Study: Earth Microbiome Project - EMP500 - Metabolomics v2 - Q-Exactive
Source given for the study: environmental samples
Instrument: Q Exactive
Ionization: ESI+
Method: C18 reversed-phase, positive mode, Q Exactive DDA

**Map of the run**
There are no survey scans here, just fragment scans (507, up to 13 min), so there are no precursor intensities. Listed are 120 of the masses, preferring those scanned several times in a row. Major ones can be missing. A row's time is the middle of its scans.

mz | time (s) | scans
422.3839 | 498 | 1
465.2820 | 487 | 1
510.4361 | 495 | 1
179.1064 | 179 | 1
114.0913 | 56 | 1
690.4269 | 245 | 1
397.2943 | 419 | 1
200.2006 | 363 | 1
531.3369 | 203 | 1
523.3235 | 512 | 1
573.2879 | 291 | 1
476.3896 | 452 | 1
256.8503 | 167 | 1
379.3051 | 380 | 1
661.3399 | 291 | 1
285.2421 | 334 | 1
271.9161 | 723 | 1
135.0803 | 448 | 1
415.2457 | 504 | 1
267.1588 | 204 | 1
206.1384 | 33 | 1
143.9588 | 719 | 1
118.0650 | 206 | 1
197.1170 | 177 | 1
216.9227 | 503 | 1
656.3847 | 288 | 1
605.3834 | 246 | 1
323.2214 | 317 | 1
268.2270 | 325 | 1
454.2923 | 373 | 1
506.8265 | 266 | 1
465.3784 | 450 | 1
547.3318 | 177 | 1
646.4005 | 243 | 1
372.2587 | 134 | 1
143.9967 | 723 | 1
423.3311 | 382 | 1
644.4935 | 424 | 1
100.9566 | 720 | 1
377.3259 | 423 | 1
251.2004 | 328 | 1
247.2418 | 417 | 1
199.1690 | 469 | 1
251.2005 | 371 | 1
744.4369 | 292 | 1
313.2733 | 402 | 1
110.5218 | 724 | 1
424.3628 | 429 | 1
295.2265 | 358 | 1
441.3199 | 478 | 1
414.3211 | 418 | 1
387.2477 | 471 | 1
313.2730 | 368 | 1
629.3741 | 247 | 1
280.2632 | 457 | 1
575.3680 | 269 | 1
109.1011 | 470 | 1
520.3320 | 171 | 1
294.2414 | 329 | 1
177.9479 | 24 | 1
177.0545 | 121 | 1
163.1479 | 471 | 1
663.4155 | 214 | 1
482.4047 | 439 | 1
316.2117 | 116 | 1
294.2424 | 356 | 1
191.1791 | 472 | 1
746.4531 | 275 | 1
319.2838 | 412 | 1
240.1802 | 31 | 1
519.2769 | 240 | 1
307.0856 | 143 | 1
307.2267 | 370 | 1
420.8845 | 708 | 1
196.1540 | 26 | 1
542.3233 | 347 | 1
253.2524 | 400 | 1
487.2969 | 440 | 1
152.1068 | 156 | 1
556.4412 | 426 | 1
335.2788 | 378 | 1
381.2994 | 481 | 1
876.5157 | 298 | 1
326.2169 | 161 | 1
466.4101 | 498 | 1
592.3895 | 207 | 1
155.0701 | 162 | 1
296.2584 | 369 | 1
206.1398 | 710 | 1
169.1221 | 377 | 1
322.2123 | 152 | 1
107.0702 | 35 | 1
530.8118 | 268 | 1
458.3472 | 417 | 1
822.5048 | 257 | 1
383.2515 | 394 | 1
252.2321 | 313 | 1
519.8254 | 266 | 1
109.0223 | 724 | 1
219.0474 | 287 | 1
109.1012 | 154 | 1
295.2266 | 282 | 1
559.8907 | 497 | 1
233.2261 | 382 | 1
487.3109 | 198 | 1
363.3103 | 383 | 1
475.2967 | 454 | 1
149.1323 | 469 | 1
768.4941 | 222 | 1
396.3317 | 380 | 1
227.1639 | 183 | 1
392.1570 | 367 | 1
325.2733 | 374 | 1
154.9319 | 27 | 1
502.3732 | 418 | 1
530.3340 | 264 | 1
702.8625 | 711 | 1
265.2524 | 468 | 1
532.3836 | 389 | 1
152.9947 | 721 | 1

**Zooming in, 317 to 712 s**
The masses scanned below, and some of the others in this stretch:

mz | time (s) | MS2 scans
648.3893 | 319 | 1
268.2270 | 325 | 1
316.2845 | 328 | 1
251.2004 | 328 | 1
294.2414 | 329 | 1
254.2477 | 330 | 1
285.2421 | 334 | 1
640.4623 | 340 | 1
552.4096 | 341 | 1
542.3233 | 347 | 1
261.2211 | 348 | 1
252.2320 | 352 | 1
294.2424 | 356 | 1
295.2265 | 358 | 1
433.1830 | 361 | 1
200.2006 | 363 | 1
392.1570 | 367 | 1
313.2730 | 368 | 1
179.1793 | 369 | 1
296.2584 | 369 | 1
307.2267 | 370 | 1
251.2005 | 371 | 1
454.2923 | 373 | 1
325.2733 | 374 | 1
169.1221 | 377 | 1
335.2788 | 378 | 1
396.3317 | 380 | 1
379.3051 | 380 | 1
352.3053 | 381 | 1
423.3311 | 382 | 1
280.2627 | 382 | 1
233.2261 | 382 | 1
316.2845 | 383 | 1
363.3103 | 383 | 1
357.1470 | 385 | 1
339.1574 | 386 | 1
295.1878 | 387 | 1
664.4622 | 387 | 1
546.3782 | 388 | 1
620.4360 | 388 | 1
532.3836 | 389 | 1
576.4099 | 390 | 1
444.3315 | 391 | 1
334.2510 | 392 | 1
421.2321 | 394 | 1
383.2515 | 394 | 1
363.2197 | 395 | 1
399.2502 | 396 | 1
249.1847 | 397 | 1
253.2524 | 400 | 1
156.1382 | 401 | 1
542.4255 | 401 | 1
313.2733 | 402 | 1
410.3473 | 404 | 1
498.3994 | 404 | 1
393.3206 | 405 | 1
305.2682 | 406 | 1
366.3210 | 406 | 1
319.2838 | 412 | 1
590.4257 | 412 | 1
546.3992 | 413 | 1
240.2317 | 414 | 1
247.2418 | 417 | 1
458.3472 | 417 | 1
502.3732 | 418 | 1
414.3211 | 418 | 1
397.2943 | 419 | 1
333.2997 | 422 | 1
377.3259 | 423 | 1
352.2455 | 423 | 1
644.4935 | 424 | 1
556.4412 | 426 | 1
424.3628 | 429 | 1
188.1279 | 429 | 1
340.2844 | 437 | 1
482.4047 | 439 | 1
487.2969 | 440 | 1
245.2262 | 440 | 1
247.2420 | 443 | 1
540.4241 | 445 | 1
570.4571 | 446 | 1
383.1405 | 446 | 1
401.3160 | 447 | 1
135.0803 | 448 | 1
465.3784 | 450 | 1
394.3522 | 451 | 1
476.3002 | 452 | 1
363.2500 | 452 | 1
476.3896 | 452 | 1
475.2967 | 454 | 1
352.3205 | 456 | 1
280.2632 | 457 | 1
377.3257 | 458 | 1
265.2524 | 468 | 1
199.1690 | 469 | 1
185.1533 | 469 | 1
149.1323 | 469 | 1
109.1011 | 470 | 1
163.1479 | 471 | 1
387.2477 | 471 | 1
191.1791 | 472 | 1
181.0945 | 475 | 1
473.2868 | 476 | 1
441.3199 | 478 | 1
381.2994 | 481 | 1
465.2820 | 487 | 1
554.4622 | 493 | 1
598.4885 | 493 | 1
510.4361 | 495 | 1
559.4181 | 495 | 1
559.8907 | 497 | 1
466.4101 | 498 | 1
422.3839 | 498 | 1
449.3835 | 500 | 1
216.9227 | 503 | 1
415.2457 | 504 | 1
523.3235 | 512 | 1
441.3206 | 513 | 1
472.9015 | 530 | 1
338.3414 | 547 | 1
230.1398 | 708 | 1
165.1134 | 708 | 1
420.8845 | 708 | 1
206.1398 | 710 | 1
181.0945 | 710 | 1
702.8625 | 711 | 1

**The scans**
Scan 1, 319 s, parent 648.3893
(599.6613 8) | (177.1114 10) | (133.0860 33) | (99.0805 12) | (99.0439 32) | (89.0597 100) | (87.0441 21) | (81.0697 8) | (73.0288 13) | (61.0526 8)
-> Small ions: 133.0860 C6H13O3+, 99.0805 C6H11O+, 99.0439 C5H7O2+, 89.0597 C4H9O2+, 87.0441 C4H7O2+, 81.0697 C6H9+, 73.0288 C3H5O2+. Often a marker: 133.0860 (polyethylene glycol unit), 89.0597 (polyethylene glycol unit); isomers are possible. Formula: undetermined. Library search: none.

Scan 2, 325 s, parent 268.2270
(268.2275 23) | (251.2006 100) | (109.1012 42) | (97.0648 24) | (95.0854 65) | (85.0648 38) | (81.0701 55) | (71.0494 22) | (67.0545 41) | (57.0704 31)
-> Composition C16H30NO2+; not identified further.
Annotated peaks:
  m/z 57.0704 C4H9+
  m/z 67.0545 C5H7+
  m/z 71.0494 C4H7O+
  m/z 81.0701 C6H9+
  m/z 85.0648 C5H9O+
  m/z 95.0854 C7H11+
  m/z 97.0648 C6H9O+
  m/z 109.1012 C8H13+
  m/z 251.2006 C16H27O2+ (loss of NH3)
  m/z 268.2275 C16H30NO2+ (precursor)

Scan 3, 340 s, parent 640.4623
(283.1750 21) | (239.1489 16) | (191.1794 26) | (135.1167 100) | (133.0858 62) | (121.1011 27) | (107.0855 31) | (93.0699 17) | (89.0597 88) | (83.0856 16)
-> Best ion formula, uncertain: C32H66NO11+. The call may need more than this one scan.
Annotated peaks:
  m/z 83.0856 C6H11+
  m/z 89.0597 C4H9O2+
  m/z 93.0699 C7H9+
  m/z 107.0855 C8H11+
  m/z 121.1011 C9H13+
  m/z 133.0858 C6H13O3+
  m/z 135.1167 C10H15+
  m/z 191.1794 C14H23+
  m/z 239.1489 C10H23O6+
  m/z 283.1750 C12H27O7+

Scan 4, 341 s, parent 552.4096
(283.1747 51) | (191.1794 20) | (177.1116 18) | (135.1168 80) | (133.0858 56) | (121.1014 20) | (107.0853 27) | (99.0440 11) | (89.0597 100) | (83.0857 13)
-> Best ion formula, uncertain: C28H58NO9+.
Annotated peaks:
  m/z 83.0857 C6H11+
  m/z 89.0597 C4H9O2+
  m/z 99.0440 C5H7O2+
  m/z 107.0853 C8H11+
  m/z 121.1014 C9H13+
  m/z 133.0858 C6H13O3+
  m/z 135.1168 C10H15+
  m/z 177.1116 C8H17O4+
  m/z 191.1794 C14H23+
  m/z 283.1747 C12H27O7+

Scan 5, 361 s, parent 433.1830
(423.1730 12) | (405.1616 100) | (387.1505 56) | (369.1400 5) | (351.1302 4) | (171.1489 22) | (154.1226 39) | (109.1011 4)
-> Small ions: 171.1489 C9H19N2O+, 154.1226 C9H16NO+. Formula: undetermined. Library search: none.

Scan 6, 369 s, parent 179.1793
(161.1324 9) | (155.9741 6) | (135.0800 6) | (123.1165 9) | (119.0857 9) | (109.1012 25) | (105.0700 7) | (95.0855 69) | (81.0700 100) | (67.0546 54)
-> Composition C13H23+; not identified further.
Annotated peaks:
  m/z 67.0546 C5H7+
  m/z 81.0700 C6H9+ (loss of C7H14)
  m/z 95.0855 C7H11+ (loss of C6H12)
  m/z 109.1012 C8H13+ (loss of C5H10)
  m/z 123.1165 C9H15+ (loss of C4H8)

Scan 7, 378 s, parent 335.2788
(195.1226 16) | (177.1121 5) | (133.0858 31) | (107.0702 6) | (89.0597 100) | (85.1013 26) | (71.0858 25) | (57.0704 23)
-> Tentatively 2-[2-[2-(2-decoxyethoxy)ethoxy]ethoxy]ethanol, CCCCCCCCCCOCCOCCOCCOCCO or a related isomer (C18H38O5, [M+H]+).
Annotated peaks:
  m/z 57.0704 C4H9+
  m/z 71.0858 C5H11+
  m/z 85.1013 C6H13+
  m/z 107.0702 C4H11O3+
  m/z 195.1226 C8H19O5+

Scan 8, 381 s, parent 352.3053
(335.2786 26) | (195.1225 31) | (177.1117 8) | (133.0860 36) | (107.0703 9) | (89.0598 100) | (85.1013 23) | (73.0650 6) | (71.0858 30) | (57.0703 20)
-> Appears at about the same time as scan 7, and together they fit one molecule, C18H38O5, as [M+H]+ there and [M+NH4]+ here. That would make the ion C18H42NO5+.
Candidates for C18H38O5 [M+NH4]+, with the chance of each:
  2-[2-[2-(2-decoxyethoxy)ethoxy]ethoxy]ethanol, CCCCCCCCCCOCCOCCOCCOCCO 0.37
  2-[2-[2-[2-(8-methylnonoxy)ethoxy]ethoxy]ethoxy]ethanol, CC(C)CCCCCCCOCCOCCOCCOCCO 0.05
  other 0.58
Annotated peaks:
  m/z 57.0703 C4H9+
  m/z 71.0858 C5H11+
  m/z 73.0650 C4H9O+
  m/z 85.1013 C6H13+
  m/z 107.0703 C4H11O3+
  m/z 195.1225 C8H19O5+
  m/z 335.2786 C18H39O5+ (loss of NH3)

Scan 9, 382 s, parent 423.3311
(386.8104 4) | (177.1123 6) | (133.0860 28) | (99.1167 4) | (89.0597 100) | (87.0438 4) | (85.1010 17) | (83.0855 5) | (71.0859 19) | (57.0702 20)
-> Tentatively CCCCCCCCCCOCCOCCOCCOCCOCCOCCO or a related isomer (C22H46O7, [M+H]+). Likely class: Organooxygen compounds.
Annotated peaks:
  m/z 57.0702 C4H9+
  m/z 71.0859 C5H11+
  m/z 83.0855 C6H11+
  m/z 85.1010 C6H13+
  m/z 87.0438 C4H7O2+
  m/z 89.0597 C4H9O2+
  m/z 99.1167 C7H15+
  m/z 133.0860 C6H13O3+
  m/z 177.1123 C8H17O4+

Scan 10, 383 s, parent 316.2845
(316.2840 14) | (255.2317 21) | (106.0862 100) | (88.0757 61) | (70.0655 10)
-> [M+H]+ of C18H37NO3; probably N,N-bis(2-hydroxyethyl)tetradecanamide, CCCCCCCCCCCCCC(=O)N(CCO)CCO or a near isomer. Likely class: Fatty Acyls.
Annotated peaks:
  m/z 70.0655 C4H8N+
  m/z 88.0757 C4H10NO+
  m/z 106.0862 C4H12NO2+
  m/z 255.2317 C16H31O2+ (loss of C2H7NO)
  m/z 316.2840 C18H38NO3+ (precursor)

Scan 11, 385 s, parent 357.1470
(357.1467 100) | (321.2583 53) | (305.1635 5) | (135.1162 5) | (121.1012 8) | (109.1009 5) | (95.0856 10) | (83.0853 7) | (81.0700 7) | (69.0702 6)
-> Small ions: 121.1012 C9H13+, 109.1009 C8H13+, 95.0856 C7H11+, 83.0853 C6H11+, 81.0700 C6H9+, 69.0702 C5H9+. Formula: undetermined. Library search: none.

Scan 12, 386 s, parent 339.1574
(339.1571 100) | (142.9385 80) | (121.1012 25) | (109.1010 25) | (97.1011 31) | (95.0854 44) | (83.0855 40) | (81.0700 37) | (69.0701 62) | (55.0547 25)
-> Best ion formula, uncertain: C19H24NaO4+. This ion alone may not settle the call.
Annotated peaks:
  m/z 55.0547 C4H7+
  m/z 69.0701 C5H9+
  m/z 81.0700 C6H9+
  m/z 83.0855 C6H11+
  m/z 95.0854 C7H11+
  m/z 97.1011 C7H13+
  m/z 109.1010 C8H13+
  m/z 121.1012 C9H13+
  m/z 339.1571 C19H24NaO4+ (precursor)

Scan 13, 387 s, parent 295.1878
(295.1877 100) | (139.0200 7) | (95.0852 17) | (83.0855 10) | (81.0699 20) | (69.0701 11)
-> Composition C15H28NaO4+; not identified further. This ion alone may not settle the call.
Annotated peaks:
  m/z 69.0701 C5H9+
  m/z 81.0699 C6H9+
  m/z 83.0855 C6H11+
  m/z 95.0852 C7H11+
  m/z 295.1877 C15H28NaO4+ (precursor)

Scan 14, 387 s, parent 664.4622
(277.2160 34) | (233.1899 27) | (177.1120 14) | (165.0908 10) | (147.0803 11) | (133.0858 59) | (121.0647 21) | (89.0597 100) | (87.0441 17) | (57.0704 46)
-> Ion C34H66NO11+, likely [M+NH4]+ of C34H62O11; structure open. Likely class: Benzene and substituted derivatives.
Candidates for C34H62O11 [M+NH4]+, with the chance of each:
  Oxtoxynol-10, CC(C)(C)CC(C)(C)c1ccc(OCCOCCOCCOCCOCCOCCOCCOCCOCCOCCO)cc1 0.48
  CCCCCCCCc1ccc(OCCOCCOCCOCCOCCOCCOCCOCCOCCOCCO)cc1 0.10
  other 0.42
Annotated peaks:
  m/z 57.0704 C4H9+
  m/z 87.0441 C4H7O2+
  m/z 89.0597 C4H9O2+
  m/z 121.0647 C8H9O+
  m/z 133.0858 C6H13O3+
  m/z 147.0803 C10H11O+
  m/z 165.0908 C10H13O2+
  m/z 177.1120 C8H17O4+
  m/z 233.1899 C16H25O+
  m/z 277.2160 C18H29O2+

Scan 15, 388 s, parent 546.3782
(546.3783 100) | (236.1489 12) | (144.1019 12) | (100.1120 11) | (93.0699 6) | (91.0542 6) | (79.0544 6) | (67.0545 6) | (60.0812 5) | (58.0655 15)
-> LDGTS 22:6, C32H51NO6, [M+H]+; lyso-DGTS or lyso-DGTA betaine lipid by its class-specific fragments.
Annotated peaks:
  m/z 58.0655 C3H8N+
  m/z 67.0545 C5H7+
  m/z 79.0544 C6H7+
  m/z 91.0542 C7H7+
  m/z 93.0699 C7H9+
  m/z 100.1120 C6H14N+
  m/z 144.1019 C7H14NO2+
  m/z 236.1489 C10H22NO5+
  m/z 546.3783 C32H52NO6+ (precursor)

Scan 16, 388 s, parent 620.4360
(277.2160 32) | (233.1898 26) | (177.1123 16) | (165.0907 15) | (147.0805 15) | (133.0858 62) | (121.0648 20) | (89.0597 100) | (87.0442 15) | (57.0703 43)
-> Level 3: related to the [M+NH4]+ ion of Nonoxynol-9, CCCCCCCCCc1ccc(OCCOCCOCCOCCOCCOCCOCCOCCOCCO)cc1, with -CH2 (-14.0157 Da). Likely C32H58O10, observed as [M+NH4]+. Probably one CH2 fewer (demethylated form or lower homolog); the site is not known.
Annotated peaks:
  m/z 57.0703 C4H9+
  m/z 87.0442 C4H7O2+
  m/z 89.0597 C4H9O2+
  m/z 121.0648 C8H9O+
  m/z 133.0858 C6H13O3+
  m/z 147.0805 C10H11O+
  m/z 165.0907 C10H13O2+
  m/z 177.1123 C8H17O4+
  m/z 233.1898 C16H25O+
  m/z 277.2160 C18H29O2+

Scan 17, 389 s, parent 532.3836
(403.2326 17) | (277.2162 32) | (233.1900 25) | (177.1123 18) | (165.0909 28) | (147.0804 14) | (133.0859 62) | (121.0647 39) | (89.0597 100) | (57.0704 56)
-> Likely CC(C)(C)CC(C)(C)c1ccc(OCCOCCOCCOCCOCCOCCOCCO)cc1 (C28H50O8, [M+NH4]+).
Candidates for C28H50O8 [M+NH4]+, with the chance of each:
  CC(C)(C)CC(C)(C)c1ccc(OCCOCCOCCOCCOCCOCCOCCO)cc1 0.77
  other 0.23
Annotated peaks:
  m/z 57.0704 C4H9+ from *C(C)(C)C
  m/z 121.0647 C8H9O+
  m/z 147.0804 C10H11O+
  m/z 165.0909 C10H13O2+
  m/z 233.1900 C16H25O+ from *CCOc1ccc(C(C)(C)CC(C)(C)C)cc1
  m/z 277.2162 C18H29O2+ from *CCOCCOc1ccc(C(C)(C)CC(C)(C)C)cc1
  m/z 403.2326 C20H35O8+ from *c1ccc(OCCOCCOCCOCCOCCOCCOCCO)cc1

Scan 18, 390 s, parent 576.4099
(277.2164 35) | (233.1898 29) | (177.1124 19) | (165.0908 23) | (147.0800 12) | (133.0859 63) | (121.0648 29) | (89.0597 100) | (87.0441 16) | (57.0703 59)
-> Tentatively Anapoe-X-114, CC(C)(C)CC(C)(C)c1ccc(OCCOCCOCCOCCOCCOCCOCCOCCO)cc1 (C30H54O9, [M+NH4]+).
Candidates for C30H54O9 [M+NH4]+, with the chance of each:
  Anapoe-X-114, CC(C)(C)CC(C)(C)c1ccc(OCCOCCOCCOCCOCCOCCOCCOCCO)cc1 0.53
  CCCCCCCCc1ccc(OCCOCCOCCOCCOCCOCCOCCOCCO)cc1 0.11
  other 0.36
Annotated peaks:
  m/z 57.0703 C4H9+
  m/z 87.0441 C4H7O2+
  m/z 89.0597 C4H9O2+
  m/z 121.0648 C8H9O+
  m/z 133.0859 C6H13O3+
  m/z 147.0800 C10H11O+
  m/z 165.0908 C10H13O2+
  m/z 177.1124 C8H17O4+
  m/z 233.1898 C16H25O+
  m/z 277.2164 C18H29O2+

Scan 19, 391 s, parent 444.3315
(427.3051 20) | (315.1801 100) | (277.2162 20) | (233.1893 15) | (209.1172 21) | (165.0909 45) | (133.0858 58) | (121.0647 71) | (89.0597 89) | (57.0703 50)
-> Likely CC(C)(C)CC(C)(C)c1ccc(OCCOCCOCCOCCOCCO)cc1 (C24H42O6, [M+NH4]+). Likely class: Benzene and substituted derivatives.
Candidates for C24H42O6 [M+NH4]+, with the chance of each:
  CC(C)(C)CC(C)(C)c1ccc(OCCOCCOCCOCCOCCO)cc1 0.77
  other 0.23
Annotated peaks:
  m/z 57.0703 C4H9+ from *C(C)(C)C
  m/z 121.0647 C8H9O+
  m/z 165.0909 C10H13O2+
  m/z 209.1172 C12H17O3+
  m/z 233.1893 C16H25O+ from *CCOc1ccc(C(C)(C)CC(C)(C)C)cc1
  m/z 315.1801 C16H27O6+ from *c1ccc(OCCOCCOCCOCCOCCO)cc1
  m/z 427.3051 C24H43O6+ (loss of NH3)

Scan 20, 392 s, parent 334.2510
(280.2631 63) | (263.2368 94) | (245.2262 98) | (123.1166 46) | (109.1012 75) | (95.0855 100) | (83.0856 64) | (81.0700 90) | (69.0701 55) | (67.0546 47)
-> Small ions: 123.1166 C9H15+, 109.1012 C8H13+, 95.0855 C7H11+, 83.0856 C6H11+, 81.0700 C6H9+, 69.0701 C5H9+, 67.0546 C5H7+. Formula: undetermined. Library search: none.

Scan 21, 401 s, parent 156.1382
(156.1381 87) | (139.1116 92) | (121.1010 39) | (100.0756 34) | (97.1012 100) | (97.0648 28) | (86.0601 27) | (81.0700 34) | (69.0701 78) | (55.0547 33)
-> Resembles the [M+H]+ spectrum of Allyl hexanoate (C=CCOC(=O)CCCCC, m/z 157.1223); the precursor differs by +HN -O. So [M+H]+ of C9H17NO. Probably O replaced by NH (such as acid to amide); the site is not known. The link is tentative.
Annotated peaks:
  m/z 55.0547 C4H7+
  m/z 69.0701 C5H9+ (loss of C4H9NO)
  m/z 81.0700 C6H9+ (loss of C3H9NO)
  m/z 86.0601 C4H8NO+ (loss of C5H10)
  m/z 97.0648 C6H9O+ (loss of C3H9N)
  m/z 97.1012 C7H13+ (loss of C2H5NO)
  m/z 100.0756 C5H10NO+ (loss of C4H8)
  m/z 121.1010 C9H13+ (loss of H2O + NH3)
  m/z 139.1116 C9H15O+ (loss of NH3)
  m/z 156.1381 C9H18NO+ (precursor)

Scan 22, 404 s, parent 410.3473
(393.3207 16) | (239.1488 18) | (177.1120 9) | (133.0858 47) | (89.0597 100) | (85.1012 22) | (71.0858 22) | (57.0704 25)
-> Tentatively 2-[2-[2-[2-(2-undecoxyethoxy)ethoxy]ethoxy]ethoxy]ethanol, CCCCCCCCCCCOCCOCCOCCOCCOCCO or a related isomer (C21H44O6, [M+NH4]+).
Annotated peaks:
  m/z 57.0704 C4H9+
  m/z 71.0858 C5H11+
  m/z 85.1012 C6H13+
  m/z 239.1488 C10H23O6+
  m/z 393.3207 C21H45O6+ (loss of NH3)

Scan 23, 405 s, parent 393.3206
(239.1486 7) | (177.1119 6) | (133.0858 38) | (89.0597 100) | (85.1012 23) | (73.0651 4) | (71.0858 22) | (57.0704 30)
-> Appears at about the same time as scan 22, and together they fit one molecule, C21H44O6, as [M+NH4]+ there and [M+H]+ here. So this ion is probably C21H45O6+.
Annotated peaks:
  m/z 57.0704 C4H9+
  m/z 71.0858 C5H11+
  m/z 73.0651 C4H9O+
  m/z 85.1012 C6H13+
  m/z 239.1486 C10H23O6+

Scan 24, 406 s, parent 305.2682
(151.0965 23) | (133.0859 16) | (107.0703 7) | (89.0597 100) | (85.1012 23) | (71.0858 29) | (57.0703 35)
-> [M+H]+ of C17H36O4; probably 2-[2-(2-undecoxyethoxy)ethoxy]ethanol, CCCCCCCCCCCOCCOCCOCCO or a near isomer. Likely class: Organooxygen compounds.
Annotated peaks:
  m/z 57.0703 C4H9+
  m/z 71.0858 C5H11+
  m/z 85.1012 C6H13+
  m/z 107.0703 C4H11O3+
  m/z 151.0965 C6H15O4+

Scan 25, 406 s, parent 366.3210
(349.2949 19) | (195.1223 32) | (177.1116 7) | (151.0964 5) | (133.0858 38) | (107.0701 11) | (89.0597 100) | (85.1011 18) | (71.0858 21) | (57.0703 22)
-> Ion C19H44NO5+, likely [M+NH4]+ of C19H40O5; structure open. Likely class: Organooxygen compounds.
Candidates for C19H40O5 [M+NH4]+, with the chance of each:
  2-[2-[2-(2-undecoxyethoxy)ethoxy]ethoxy]ethanol, CCCCCCCCCCCOCCOCCOCCOCCO 0.50
  2-[2-[2-[2-(9-methyldecoxy)ethoxy]ethoxy]ethoxy]ethanol, CC(C)CCCCCCCCOCCOCCOCCOCCO 0.04
  other 0.46
Annotated peaks:
  m/z 57.0703 C4H9+
  m/z 71.0858 C5H11+
  m/z 85.1011 C6H13+
  m/z 107.0701 C4H11O3+
  m/z 151.0964 C6H15O4+
  m/z 195.1223 C8H19O5+
  m/z 349.2949 C19H41O5+ (loss of NH3)

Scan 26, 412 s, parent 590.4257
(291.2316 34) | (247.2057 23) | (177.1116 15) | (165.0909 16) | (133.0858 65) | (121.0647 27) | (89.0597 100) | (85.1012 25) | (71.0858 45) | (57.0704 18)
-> Ion C31H60NO9+, likely [M+NH4]+ of C31H56O9; structure open. Likely class: Phenol ethers.
Candidates for C31H56O9 [M+NH4]+, with the chance of each:
  CCCCCCCCCc1ccc(OCCOCCOCCOCCOCCOCCOCCOCCO)cc1 0.42
  CCCCCCC(C)(C)c1ccc(OCCOCCOCCOCCOCCOCCOCCOCCO)cc1 0.07
  CCC(C)CCC(CC)c1ccc(OCCOCCOCCOCCOCCOCCOCCOCCO)cc1 0.03
  other 0.48
Annotated peaks:
  m/z 57.0704 C4H9+
  m/z 71.0858 C5H11+
  m/z 85.1012 C6H13+
  m/z 121.0647 C8H9O+
  m/z 165.0909 C10H13O2+
  m/z 247.2057 C17H27O+
  m/z 291.2316 C19H31O2+

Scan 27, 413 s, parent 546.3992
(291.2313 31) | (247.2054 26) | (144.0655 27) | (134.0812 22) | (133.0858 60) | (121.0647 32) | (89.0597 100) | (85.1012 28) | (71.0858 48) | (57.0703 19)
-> Composition C29H56NO8+; not identified further.
Annotated peaks:
  m/z 57.0703 C4H9+
  m/z 71.0858 C5H11+
  m/z 85.1012 C6H13+
  m/z 121.0647 C8H9O+
  m/z 247.2054 C17H27O+
  m/z 291.2313 C19H31O2+

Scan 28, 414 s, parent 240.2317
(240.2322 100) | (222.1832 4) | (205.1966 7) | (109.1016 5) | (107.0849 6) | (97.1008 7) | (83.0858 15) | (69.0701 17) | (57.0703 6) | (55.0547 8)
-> Composition C15H30NO+; not identified further.
Candidates for C15H31NO2 [M+H-H2O]+, with the chance of each:
  14-aminopentadecanoic acid, CC(N)CCCCCCCCCCCCC(=O)O 0.14
  15-aminopentadecanoic acid, NCCCCCCCCCCCCCCC(=O)O 0.10
  other 0.76
Annotated peaks:
  m/z 55.0547 C4H7+
  m/z 57.0703 C4H9+
  m/z 69.0701 C5H9+
  m/z 83.0858 C6H11+
  m/z 97.1008 C7H13+
  m/z 107.0849 C8H11+
  m/z 109.1016 C8H13+
  m/z 240.2322 C15H30NO+ (precursor)

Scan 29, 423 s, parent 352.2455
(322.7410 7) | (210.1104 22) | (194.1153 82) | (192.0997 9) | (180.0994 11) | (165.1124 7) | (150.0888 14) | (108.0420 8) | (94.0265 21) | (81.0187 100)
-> Ion C18H35NNaO4+, likely [M+Na]+ of C18H35NO4; structure open.
Candidates for C18H35NO4 [M+Na]+, with the chance of each:
  CCCCCCCCC1OOC(CCCCCCCC(N)=O)O1 (in silico) 0.19
  other 0.81
Annotated peaks:
  m/z 94.0265 C3H5NNaO+
  m/z 108.0420 C4H7NNaO+
  m/z 150.0888 C7H13NNaO+
  m/z 165.1124 C7H17O4+
  m/z 180.0994 C8H15NNaO2+
  m/z 192.0997 C9H15NNaO2+
  m/z 194.1153 C9H17NNaO2+
  m/z 210.1104 C9H17NNaO3+

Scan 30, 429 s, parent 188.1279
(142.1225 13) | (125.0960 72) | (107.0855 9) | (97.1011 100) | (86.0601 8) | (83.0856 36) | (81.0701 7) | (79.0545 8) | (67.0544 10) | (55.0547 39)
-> Ion C9H18NO3+, likely [M+H]+ of C9H17NO3; structure open.
Annotated peaks:
  m/z 55.0547 C4H7+
  m/z 67.0544 C5H7+
  m/z 79.0545 C6H7+
  m/z 81.0701 C6H9+
  m/z 83.0856 C6H11+
  m/z 86.0601 C4H8NO+
  m/z 97.1011 C7H13+ (loss of C2H5NO3)
  m/z 107.0855 C8H11+
  m/z 125.0960 C8H13O+ (loss of CH5NO2)
  m/z 142.1225 C8H16NO+ (loss of CH2O2)

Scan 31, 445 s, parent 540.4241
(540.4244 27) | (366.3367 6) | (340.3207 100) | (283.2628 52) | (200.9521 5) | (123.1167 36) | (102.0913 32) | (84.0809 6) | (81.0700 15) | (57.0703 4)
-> Ion C31H58NO6+, likely [M+H]+ of C31H57NO6; structure open.
Candidates for C31H57NO6 [M+H]+, with the chance of each:
  CCCCCCCCCCCCCCCC(=O)OCCN1C(C)(C)CC(OC(=O)CCC(=O)O)CC1(C)C (in silico) 0.23
  other 0.77
Annotated peaks:
  m/z 57.0703 C4H9+
  m/z 81.0700 C6H9+
  m/z 84.0809 C5H10N+
  m/z 102.0913 C5H12NO+
  m/z 123.1167 C9H15+
  m/z 283.2628 C18H35O2+
  m/z 340.3207 C21H42NO2+
  m/z 366.3367 C23H44NO2+
  m/z 540.4244 C31H58NO6+ (precursor)

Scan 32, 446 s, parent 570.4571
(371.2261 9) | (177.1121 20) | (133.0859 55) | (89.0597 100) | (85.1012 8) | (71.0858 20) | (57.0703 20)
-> Ion C29H64NO9+, likely [M+NH4]+ of C29H60O9; structure open. Likely class: Organooxygen compounds.
Candidates for C29H60O9 [M+NH4]+, with the chance of each:
  CCCCCCCCCCCC(C)OCCOCCOCCOCCOCCOCCOCCOCCO 0.26
  CCCCCCCCCCCCCOCCOCCOCCOCCOCCOCCOCCOCCO 0.14
  CCCCCCCCCCC(CC)OCCOCCOCCOCCOCCOCCOCCOCCO (in silico) 0.04
  CCCCCCC(CCCCCC)OCCOCCOCCOCCOCCOCCOCCOCCO (in silico) 0.03
  other 0.53
Annotated peaks:
  m/z 57.0703 C4H9+
  m/z 71.0858 C5H11+
  m/z 85.1012 C6H13+
  m/z 89.0597 C4H9O2+
  m/z 133.0859 C6H13O3+
  m/z 177.1121 C8H17O4+

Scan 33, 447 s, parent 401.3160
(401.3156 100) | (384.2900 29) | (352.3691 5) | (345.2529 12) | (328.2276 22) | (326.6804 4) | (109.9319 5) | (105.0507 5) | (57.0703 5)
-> Ion C25H41N2O2+, likely [M+H]+ of C25H40N2O2; structure open. Likely class: Steroids and steroid derivatives.
Annotated peaks:
  m/z 57.0703 C4H9+
  m/z 328.2276 C21H30NO2+ (loss of C4H11N)
  m/z 345.2529 C21H33N2O2+ (loss of C4H8)
  m/z 384.2900 C25H38NO2+ (loss of NH3)
  m/z 401.3156 C25H41N2O2+ (precursor)

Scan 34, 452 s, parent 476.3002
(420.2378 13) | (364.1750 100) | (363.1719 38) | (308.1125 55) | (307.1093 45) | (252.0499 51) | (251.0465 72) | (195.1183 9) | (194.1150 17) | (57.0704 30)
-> Composition C28H44O4P+; not identified further. What was isolated is the M+1 isotope of that ion.

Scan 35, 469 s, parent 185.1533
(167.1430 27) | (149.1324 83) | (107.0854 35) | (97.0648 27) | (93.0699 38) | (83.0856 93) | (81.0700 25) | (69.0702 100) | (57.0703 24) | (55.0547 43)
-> [M+H]+ of C11H20O2; probably delta-Undecalactone, CCCCCCC1CCCC(=O)O1 or a near isomer.
Candidates, with the chance of each:
  delta-Undecalactone, CCCCCCC1CCCC(=O)O1 as [M+H]+ 0.16
  11-hydroxyundecanoic acid, O=C(O)CCCCCCCCCCO as [M+H-H2O]+ 0.06
  CCCCCCC1(C)CCC(=O)O1 as [M+H]+ 0.04
  other 0.74
Annotated peaks:
  m/z 55.0547 C4H7+
  m/z 57.0703 C4H9+
  m/z 69.0702 C5H9+
  m/z 81.0700 C6H9+
  m/z 83.0856 C6H11+
  m/z 93.0699 C7H9+
  m/z 97.0648 C6H9O+ (loss of C5H12O)
  m/z 107.0854 C8H11+
  m/z 149.1324 C11H17+ (loss of 2 H2O)
  m/z 167.1430 C11H19O+ (loss of H2O)

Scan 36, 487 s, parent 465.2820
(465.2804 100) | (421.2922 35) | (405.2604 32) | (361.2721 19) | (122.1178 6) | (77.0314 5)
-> Best ion formula, uncertain: C24H42NaO7+.
Annotated peaks:
  m/z 361.2721 C21H38NaO3+
  m/z 405.2604 C22H38NaO5+ (loss of C2H4O2)
  m/z 421.2922 C23H42NaO5+ (loss of CO2)
  m/z 465.2804 C24H42NaO7+ (precursor)

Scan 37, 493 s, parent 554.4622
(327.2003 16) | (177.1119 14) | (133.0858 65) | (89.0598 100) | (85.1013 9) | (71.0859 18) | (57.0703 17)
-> Tentatively CCCCCCCCCCCCCCCOCCOCCOCCOCCOCCOCCOCCO or a related isomer (C29H60O8, [M+NH4]+). Likely class: Organooxygen compounds.
Annotated peaks:
  m/z 57.0703 C4H9+
  m/z 71.0859 C5H11+
  m/z 85.1013 C6H13+
  m/z 327.2003 C14H31O8+

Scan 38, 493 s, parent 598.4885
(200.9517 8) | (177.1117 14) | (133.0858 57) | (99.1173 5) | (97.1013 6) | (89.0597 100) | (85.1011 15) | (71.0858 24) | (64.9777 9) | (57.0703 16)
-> Tentatively CCCCCCCCCCCCCCCOCCOCCOCCOCCOCCOCCOCCOCCO or a related isomer (C31H64O9, [M+NH4]+).
Annotated peaks:
  m/z 57.0703 C4H9+
  m/z 71.0858 C5H11+
  m/z 85.1011 C6H13+
  m/z 97.1013 C7H13+
  m/z 99.1173 C7H15+

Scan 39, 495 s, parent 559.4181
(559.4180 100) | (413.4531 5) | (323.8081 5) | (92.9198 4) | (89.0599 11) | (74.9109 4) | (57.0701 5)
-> Elutes with scan 37, and together they fit one molecule, C29H60O8, as [M+NH4]+ there and [M+Na]+ here. The ion is then C29H60NaO8+.

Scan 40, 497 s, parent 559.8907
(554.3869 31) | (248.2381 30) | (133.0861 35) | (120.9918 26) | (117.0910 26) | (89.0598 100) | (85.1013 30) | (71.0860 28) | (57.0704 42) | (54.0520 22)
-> Small ions: 133.0861 C6H13O3+, 117.0910 C6H13O2+, 89.0598 C4H9O2+, 85.1013 C6H13+, 71.0860 C5H11+. Often a marker: 133.0861 (polyethylene glycol unit), 89.0598 (polyethylene glycol unit); isomers are possible. Formula: undetermined. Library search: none.

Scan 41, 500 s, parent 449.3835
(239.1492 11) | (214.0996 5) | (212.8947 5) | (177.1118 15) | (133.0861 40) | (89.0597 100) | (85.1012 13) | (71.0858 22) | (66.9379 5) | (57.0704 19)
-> Tentatively CCCCCCCCCCCCCCCOCCOCCOCCOCCOCCO or a related isomer (C25H52O6, [M+H]+). Likely class: Organooxygen compounds.
Annotated peaks:
  m/z 57.0704 C4H9+
  m/z 71.0858 C5H11+
  m/z 85.1012 C6H13+
  m/z 239.1492 C10H23O6+

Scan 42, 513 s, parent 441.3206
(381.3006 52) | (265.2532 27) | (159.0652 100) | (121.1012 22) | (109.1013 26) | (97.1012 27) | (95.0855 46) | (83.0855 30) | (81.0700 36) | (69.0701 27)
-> Ion C25H45O6+, likely [M+H]+ of C25H44O6; structure open. Likely class: Glycerolipids.
Annotated peaks:
  m/z 69.0701 C5H9+
  m/z 81.0700 C6H9+
  m/z 83.0855 C6H11+
  m/z 95.0855 C7H11+
  m/z 97.1012 C7H13+
  m/z 109.1013 C8H13+
  m/z 121.1012 C9H13+
  m/z 159.0652 C7H11O4+
  m/z 265.2532 C18H33O+
  m/z 381.3006 C23H41O4+ (loss of C2H4O2)

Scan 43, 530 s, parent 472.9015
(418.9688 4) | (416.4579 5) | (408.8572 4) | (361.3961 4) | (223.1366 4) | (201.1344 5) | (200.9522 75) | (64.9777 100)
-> Reads as inorganic or metal-containing ion.

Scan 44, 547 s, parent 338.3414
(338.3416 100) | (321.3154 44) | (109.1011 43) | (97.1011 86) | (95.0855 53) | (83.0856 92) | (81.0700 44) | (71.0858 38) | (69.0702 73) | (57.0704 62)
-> [M+H]+ of FA 22:1 amide, C22H43NO; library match, given at the level the spectrum supports. The chain is known only by its carbons and double bonds. (fatty acid amide).
Annotated peaks:
  m/z 57.0704 C4H9+
  m/z 69.0702 C5H9+
  m/z 71.0858 C5H11+
  m/z 81.0700 C6H9+
  m/z 83.0856 C6H11+
  m/z 95.0855 C7H11+
  m/z 97.1011 C7H13+
  m/z 109.1011 C8H13+
  m/z 321.3154 C22H41O+ (loss of NH3)
  m/z 338.3416 C22H44NO+ (precursor)

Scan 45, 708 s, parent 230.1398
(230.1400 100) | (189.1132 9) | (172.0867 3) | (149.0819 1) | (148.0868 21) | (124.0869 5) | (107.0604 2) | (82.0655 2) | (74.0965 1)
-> Composition C12H16N5+; not identified further. Likely class: Diazines.
Annotated peaks:
  m/z 74.0965 C4H12N+
  m/z 82.0655 C5H8N+
  m/z 107.0604 C6H7N2+
  m/z 124.0869 C6H10N3+
  m/z 148.0868 C8H10N3+ (loss of C4H6N2)
  m/z 149.0819 C7H9N4+ (loss of C5H7N)
  m/z 172.0867 C10H10N3+ (loss of C2H6N2)
  m/z 189.1132 C10H13N4+ (loss of C2H3N)
  m/z 230.1400 C12H16N5+ (precursor)

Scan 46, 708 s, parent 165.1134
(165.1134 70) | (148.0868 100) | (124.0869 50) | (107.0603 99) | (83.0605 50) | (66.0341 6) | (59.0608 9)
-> Composition C8H13N4+; not identified further.
Annotated peaks:
  m/z 59.0608 C2H7N2+
  m/z 66.0341 C4H4N+ (loss of C4H9N3)
  m/z 83.0605 C4H7N2+ (loss of C4H6N2)
  m/z 107.0603 C6H7N2+ (loss of C2H6N2)
  m/z 124.0869 C6H10N3+ (loss of C2H3N)
  m/z 148.0868 C8H10N3+ (loss of NH3)
  m/z 165.1134 C8H13N4+ (precursor)

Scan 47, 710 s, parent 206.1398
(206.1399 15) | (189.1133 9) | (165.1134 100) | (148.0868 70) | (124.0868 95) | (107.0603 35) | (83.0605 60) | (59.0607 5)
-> Composition C10H16N5+; not identified further.
Annotated peaks:
  m/z 59.0607 C2H7N2+
  m/z 83.0605 C4H7N2+
  m/z 107.0603 C6H7N2+ (loss of C4H9N3)
  m/z 124.0868 C6H10N3+ (loss of C4H6N2)
  m/z 148.0868 C8H10N3+ (loss of C2H6N2)
  m/z 165.1134 C8H13N4+ (loss of C2H3N)
  m/z 189.1133 C10H13N4+ (loss of NH3)
  m/z 206.1399 C10H16N5+ (precursor)

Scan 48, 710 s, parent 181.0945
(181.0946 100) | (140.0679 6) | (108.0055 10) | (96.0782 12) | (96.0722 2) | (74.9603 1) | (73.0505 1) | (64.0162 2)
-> Ion C7H14N2NaO2+, likely [M+Na]+ of C7H14N2O2; structure open.
Candidates for C7H14N2O2 [M+Na]+, with the chance of each:
  N-(diethylcarbamoyl)acetamide, CCN(CC)C(=O)NC(C)=O 0.14
  other 0.86
Annotated peaks:
  m/z 64.0162 C2H3NNa+
  m/z 96.0782 C4H11NNa+ (loss of C3H3NO2)
  m/z 108.0055 C3H3NNaO2+ (loss of C4H11N)
  m/z 140.0679 C5H11NNaO2+ (loss of C2H3N)
  m/z 181.0946 C7H14N2NaO2+ (precursor)

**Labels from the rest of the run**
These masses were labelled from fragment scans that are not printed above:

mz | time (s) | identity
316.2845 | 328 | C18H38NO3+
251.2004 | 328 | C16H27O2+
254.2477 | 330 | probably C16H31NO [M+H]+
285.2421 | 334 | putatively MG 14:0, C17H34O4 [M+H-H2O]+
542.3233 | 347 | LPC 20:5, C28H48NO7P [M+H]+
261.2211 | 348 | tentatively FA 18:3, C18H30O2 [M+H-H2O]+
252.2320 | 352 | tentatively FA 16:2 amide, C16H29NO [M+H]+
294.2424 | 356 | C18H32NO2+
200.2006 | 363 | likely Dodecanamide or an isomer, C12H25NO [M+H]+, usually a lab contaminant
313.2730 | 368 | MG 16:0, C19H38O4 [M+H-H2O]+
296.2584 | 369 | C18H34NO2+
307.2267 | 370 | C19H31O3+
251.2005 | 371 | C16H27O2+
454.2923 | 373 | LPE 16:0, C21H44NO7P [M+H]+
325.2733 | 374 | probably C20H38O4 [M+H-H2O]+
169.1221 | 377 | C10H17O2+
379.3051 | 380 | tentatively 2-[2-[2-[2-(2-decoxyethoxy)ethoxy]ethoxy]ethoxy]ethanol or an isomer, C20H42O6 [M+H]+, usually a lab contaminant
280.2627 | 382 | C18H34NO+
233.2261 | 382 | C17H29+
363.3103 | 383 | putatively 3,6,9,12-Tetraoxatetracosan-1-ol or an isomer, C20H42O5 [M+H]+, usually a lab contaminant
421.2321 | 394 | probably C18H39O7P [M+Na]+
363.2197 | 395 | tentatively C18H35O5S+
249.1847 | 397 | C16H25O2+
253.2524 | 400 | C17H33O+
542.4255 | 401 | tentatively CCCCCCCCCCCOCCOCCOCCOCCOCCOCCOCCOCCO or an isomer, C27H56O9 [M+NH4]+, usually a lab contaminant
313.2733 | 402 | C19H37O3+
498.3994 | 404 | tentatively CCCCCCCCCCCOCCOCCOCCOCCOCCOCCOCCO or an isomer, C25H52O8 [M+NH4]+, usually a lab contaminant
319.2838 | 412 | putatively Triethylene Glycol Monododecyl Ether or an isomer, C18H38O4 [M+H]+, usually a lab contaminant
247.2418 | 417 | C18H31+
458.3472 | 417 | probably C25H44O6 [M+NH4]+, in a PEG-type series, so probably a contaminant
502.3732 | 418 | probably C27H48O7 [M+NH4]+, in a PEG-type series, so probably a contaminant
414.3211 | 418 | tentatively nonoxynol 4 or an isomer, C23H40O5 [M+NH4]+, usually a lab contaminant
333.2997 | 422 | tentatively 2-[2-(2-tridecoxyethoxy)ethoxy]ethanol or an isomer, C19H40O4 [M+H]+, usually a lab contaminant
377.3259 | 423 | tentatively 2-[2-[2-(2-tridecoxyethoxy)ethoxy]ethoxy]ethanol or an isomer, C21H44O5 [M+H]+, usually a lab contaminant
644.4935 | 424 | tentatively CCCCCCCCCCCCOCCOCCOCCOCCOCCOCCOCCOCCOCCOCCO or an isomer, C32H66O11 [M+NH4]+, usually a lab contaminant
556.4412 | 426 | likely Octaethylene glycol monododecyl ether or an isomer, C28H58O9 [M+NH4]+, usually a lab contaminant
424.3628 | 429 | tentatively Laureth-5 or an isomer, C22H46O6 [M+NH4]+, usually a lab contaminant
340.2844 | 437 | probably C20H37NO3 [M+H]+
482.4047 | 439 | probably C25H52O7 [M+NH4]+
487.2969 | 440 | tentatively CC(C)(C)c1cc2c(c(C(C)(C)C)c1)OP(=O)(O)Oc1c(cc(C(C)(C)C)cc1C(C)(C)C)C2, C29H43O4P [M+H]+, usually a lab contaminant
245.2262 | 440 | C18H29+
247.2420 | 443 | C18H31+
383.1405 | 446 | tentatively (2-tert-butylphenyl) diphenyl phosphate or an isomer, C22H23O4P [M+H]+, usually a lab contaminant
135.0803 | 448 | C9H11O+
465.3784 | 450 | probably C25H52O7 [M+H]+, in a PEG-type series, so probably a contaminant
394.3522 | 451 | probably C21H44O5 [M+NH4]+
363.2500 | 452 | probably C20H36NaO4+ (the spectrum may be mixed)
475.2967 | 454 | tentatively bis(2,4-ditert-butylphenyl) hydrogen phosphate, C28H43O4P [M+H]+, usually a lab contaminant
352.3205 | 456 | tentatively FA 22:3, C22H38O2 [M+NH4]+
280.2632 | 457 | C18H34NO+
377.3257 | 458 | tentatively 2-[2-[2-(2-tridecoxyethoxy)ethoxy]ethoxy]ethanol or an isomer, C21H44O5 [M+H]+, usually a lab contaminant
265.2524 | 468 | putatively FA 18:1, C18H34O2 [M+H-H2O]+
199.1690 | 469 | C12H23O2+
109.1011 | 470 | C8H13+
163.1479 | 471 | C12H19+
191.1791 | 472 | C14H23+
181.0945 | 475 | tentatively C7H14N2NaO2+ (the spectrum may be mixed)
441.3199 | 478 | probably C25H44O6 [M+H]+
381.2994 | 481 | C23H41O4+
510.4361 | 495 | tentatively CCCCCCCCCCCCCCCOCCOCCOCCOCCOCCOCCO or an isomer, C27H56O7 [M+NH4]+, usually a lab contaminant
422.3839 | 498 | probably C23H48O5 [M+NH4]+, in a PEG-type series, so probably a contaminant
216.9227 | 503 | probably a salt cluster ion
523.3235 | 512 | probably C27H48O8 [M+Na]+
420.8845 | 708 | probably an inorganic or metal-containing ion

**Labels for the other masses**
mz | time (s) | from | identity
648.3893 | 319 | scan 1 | unassigned
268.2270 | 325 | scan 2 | C16H30NO2+
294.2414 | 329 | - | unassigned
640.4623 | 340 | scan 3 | tentatively C32H66NO11+
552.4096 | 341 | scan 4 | tentatively C28H58NO9+
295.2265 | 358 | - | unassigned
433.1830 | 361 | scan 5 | unassigned
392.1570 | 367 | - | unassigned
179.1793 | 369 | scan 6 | C13H23+
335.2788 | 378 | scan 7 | tentatively 2-[2-[2-(2-decoxyethoxy)ethoxy]ethoxy]ethanol or an isomer, C18H38O5 [M+H]+, usually a lab contaminant
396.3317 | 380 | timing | probably [M+NH4]+ of the molecule that gives 379.3051 (C20H42O6), usually a lab contaminant
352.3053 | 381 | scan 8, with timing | probably [M+NH4]+ of the molecule that gives 335.2788 (C18H38O5), usually a lab contaminant
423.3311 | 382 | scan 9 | tentatively CCCCCCCCCCOCCOCCOCCOCCOCCOCCO or an isomer, C22H46O7 [M+H]+, usually a lab contaminant
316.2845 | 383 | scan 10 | likely N,N-bis(2-hydroxyethyl)tetradecanamide or an isomer, C18H37NO3 [M+H]+, usually a lab contaminant
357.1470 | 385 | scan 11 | unassigned
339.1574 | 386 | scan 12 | tentatively C19H24NaO4+
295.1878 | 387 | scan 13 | probably C15H28NaO4+
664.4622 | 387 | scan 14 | probably C34H62O11 [M+NH4]+
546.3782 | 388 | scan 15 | LDGTS 22:6, C32H51NO6 [M+H]+
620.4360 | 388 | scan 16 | probably C32H58O10 [M+NH4]+
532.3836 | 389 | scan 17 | likely CC(C)(C)CC(C)(C)c1ccc(OCCOCCOCCOCCOCCOCCOCCO)cc1, C28H50O8 [M+NH4]+, usually a lab contaminant
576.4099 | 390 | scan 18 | tentatively Anapoe-X-114, C30H54O9 [M+NH4]+, usually a lab contaminant
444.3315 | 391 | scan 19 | likely CC(C)(C)CC(C)(C)c1ccc(OCCOCCOCCOCCOCCO)cc1, C24H42O6 [M+NH4]+, usually a lab contaminant
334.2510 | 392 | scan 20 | unassigned
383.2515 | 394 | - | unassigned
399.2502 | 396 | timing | probably [M+H]+ of the molecule that gives 421.2321 (C18H39O7P)
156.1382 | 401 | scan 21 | probably C9H17NO [M+H]+
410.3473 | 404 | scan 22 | tentatively 2-[2-[2-[2-(2-undecoxyethoxy)ethoxy]ethoxy]ethoxy]ethanol or an isomer, C21H44O6 [M+NH4]+, usually a lab contaminant
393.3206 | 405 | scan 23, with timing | probably [M+H]+ of the molecule that gives 410.3473 (C21H44O6), usually a lab contaminant
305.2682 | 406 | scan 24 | likely 2-[2-(2-undecoxyethoxy)ethoxy]ethanol or an isomer, C17H36O4 [M+H]+, usually a lab contaminant
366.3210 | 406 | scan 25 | probably C19H40O5 [M+NH4]+, in a PEG-type series, so probably a contaminant
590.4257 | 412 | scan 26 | probably C31H56O9 [M+NH4]+, in a PEG-type series, so probably a contaminant
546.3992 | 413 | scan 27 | C29H56NO8+, in a PEG-type series, so probably a contaminant
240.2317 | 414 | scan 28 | C15H30NO+
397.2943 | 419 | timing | probably [M+H]+ of the molecule that gives 414.3211 (tentatively nonoxynol 4 or an isomer), usually a lab contaminant
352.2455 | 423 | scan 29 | probably C18H35NO4 [M+Na]+
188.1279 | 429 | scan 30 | probably C9H17NO3 [M+H]+
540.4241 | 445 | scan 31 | probably C31H57NO6 [M+H]+
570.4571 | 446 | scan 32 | probably C29H60O9 [M+NH4]+
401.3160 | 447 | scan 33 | probably C25H40N2O2 [M+H]+
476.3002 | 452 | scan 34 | perhaps an isotope peak of C28H44O4P+
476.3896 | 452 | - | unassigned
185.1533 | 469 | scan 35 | likely delta-Undecalactone or an isomer, C11H20O2 [M+H]+
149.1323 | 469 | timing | probably [M+H-2H2O]+ of the molecule that gives 185.1533 (likely delta-Undecalactone or an isomer)
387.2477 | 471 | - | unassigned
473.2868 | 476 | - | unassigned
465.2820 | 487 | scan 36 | tentatively C24H42NaO7+
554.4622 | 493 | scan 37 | tentatively CCCCCCCCCCCCCCCOCCOCCOCCOCCOCCOCCOCCO or an isomer, C29H60O8 [M+NH4]+, usually a lab contaminant
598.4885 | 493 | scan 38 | tentatively CCCCCCCCCCCCCCCOCCOCCOCCOCCOCCOCCOCCOCCO or an isomer, C31H64O9 [M+NH4]+, usually a lab contaminant
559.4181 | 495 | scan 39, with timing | probably [M+Na]+ of the molecule that gives 554.4622 (tentatively CCCCCCCCCCCCCCCOCCOCCOCCOCCOCCOCCOCCO or an isomer), usually a lab contaminant
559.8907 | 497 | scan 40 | unassigned
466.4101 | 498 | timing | probably [M+NH4]+ of the molecule that gives 449.3835 (tentatively CCCCCCCCCCCCCCCOCCOCCOCCOCCOCCO or an isomer), usually a lab contaminant
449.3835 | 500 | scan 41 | tentatively CCCCCCCCCCCCCCCOCCOCCOCCOCCOCCO or an isomer, C25H52O6 [M+H]+, usually a lab contaminant
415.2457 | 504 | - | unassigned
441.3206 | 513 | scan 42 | probably C25H44O6 [M+H]+
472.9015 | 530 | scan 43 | probably an inorganic or metal-containing ion
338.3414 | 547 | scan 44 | putatively FA 22:1 amide, C22H43NO [M+H]+, usually a lab contaminant
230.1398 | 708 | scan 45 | C12H16N5+
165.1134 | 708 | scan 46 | C8H13N4+
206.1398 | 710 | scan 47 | C10H16N5+
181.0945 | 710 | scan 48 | probably C7H14N2O2 [M+Na]+
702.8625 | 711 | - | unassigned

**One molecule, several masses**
- At 378 s, 2 masses probably come from one molecule, tentatively 2-[2-[2-(2-decoxyethoxy)ethoxy]ethoxy]ethanol or an isomer (C18H38O5), usually a lab contaminant: 335.2788 [M+H]+ and 352.3053 [M+NH4]+.
- At 380 s, 2 masses probably come from one molecule, tentatively 2-[2-[2-[2-(2-decoxyethoxy)ethoxy]ethoxy]ethoxy]ethanol or an isomer (C20H42O6), usually a lab contaminant: 379.3051 [M+H]+ and 396.3317 [M+NH4]+.
- At 394 s, 2 masses probably come from one molecule, C18H39O7P: 421.2321 [M+Na]+ and 399.2502 [M+H]+.
- At 404 s, 2 masses probably come from one molecule, tentatively 2-[2-[2-[2-(2-undecoxyethoxy)ethoxy]ethoxy]ethoxy]ethanol or an isomer (C21H44O6), usually a lab contaminant: 410.3473 [M+NH4]+ and 393.3206 [M+H]+.
- At 418 s, 2 masses probably come from one molecule, tentatively nonoxynol 4 or an isomer (C23H40O5), usually a lab contaminant: 414.3211 [M+NH4]+ and 397.2943 [M+H]+.
- At 469 s, 2 masses probably come from one molecule, likely delta-Undecalactone or an isomer (C11H20O2): 185.1533 [M+H]+ and 149.1323 [M+H-2H2O]+.
- At 493 s, 2 masses probably come from one molecule, tentatively CCCCCCCCCCCCCCCOCCOCCOCCOCCOCCOCCOCCO or an isomer (C29H60O8), usually a lab contaminant: 554.4622 [M+NH4]+ and 559.4181 [M+Na]+.
- At 500 s, 2 masses probably come from one molecule, tentatively CCCCCCCCCCCCCCCOCCOCCOCCOCCOCCO or an isomer (C25H52O6), usually a lab contaminant: 449.3835 [M+H]+ and 466.4101 [M+NH4]+.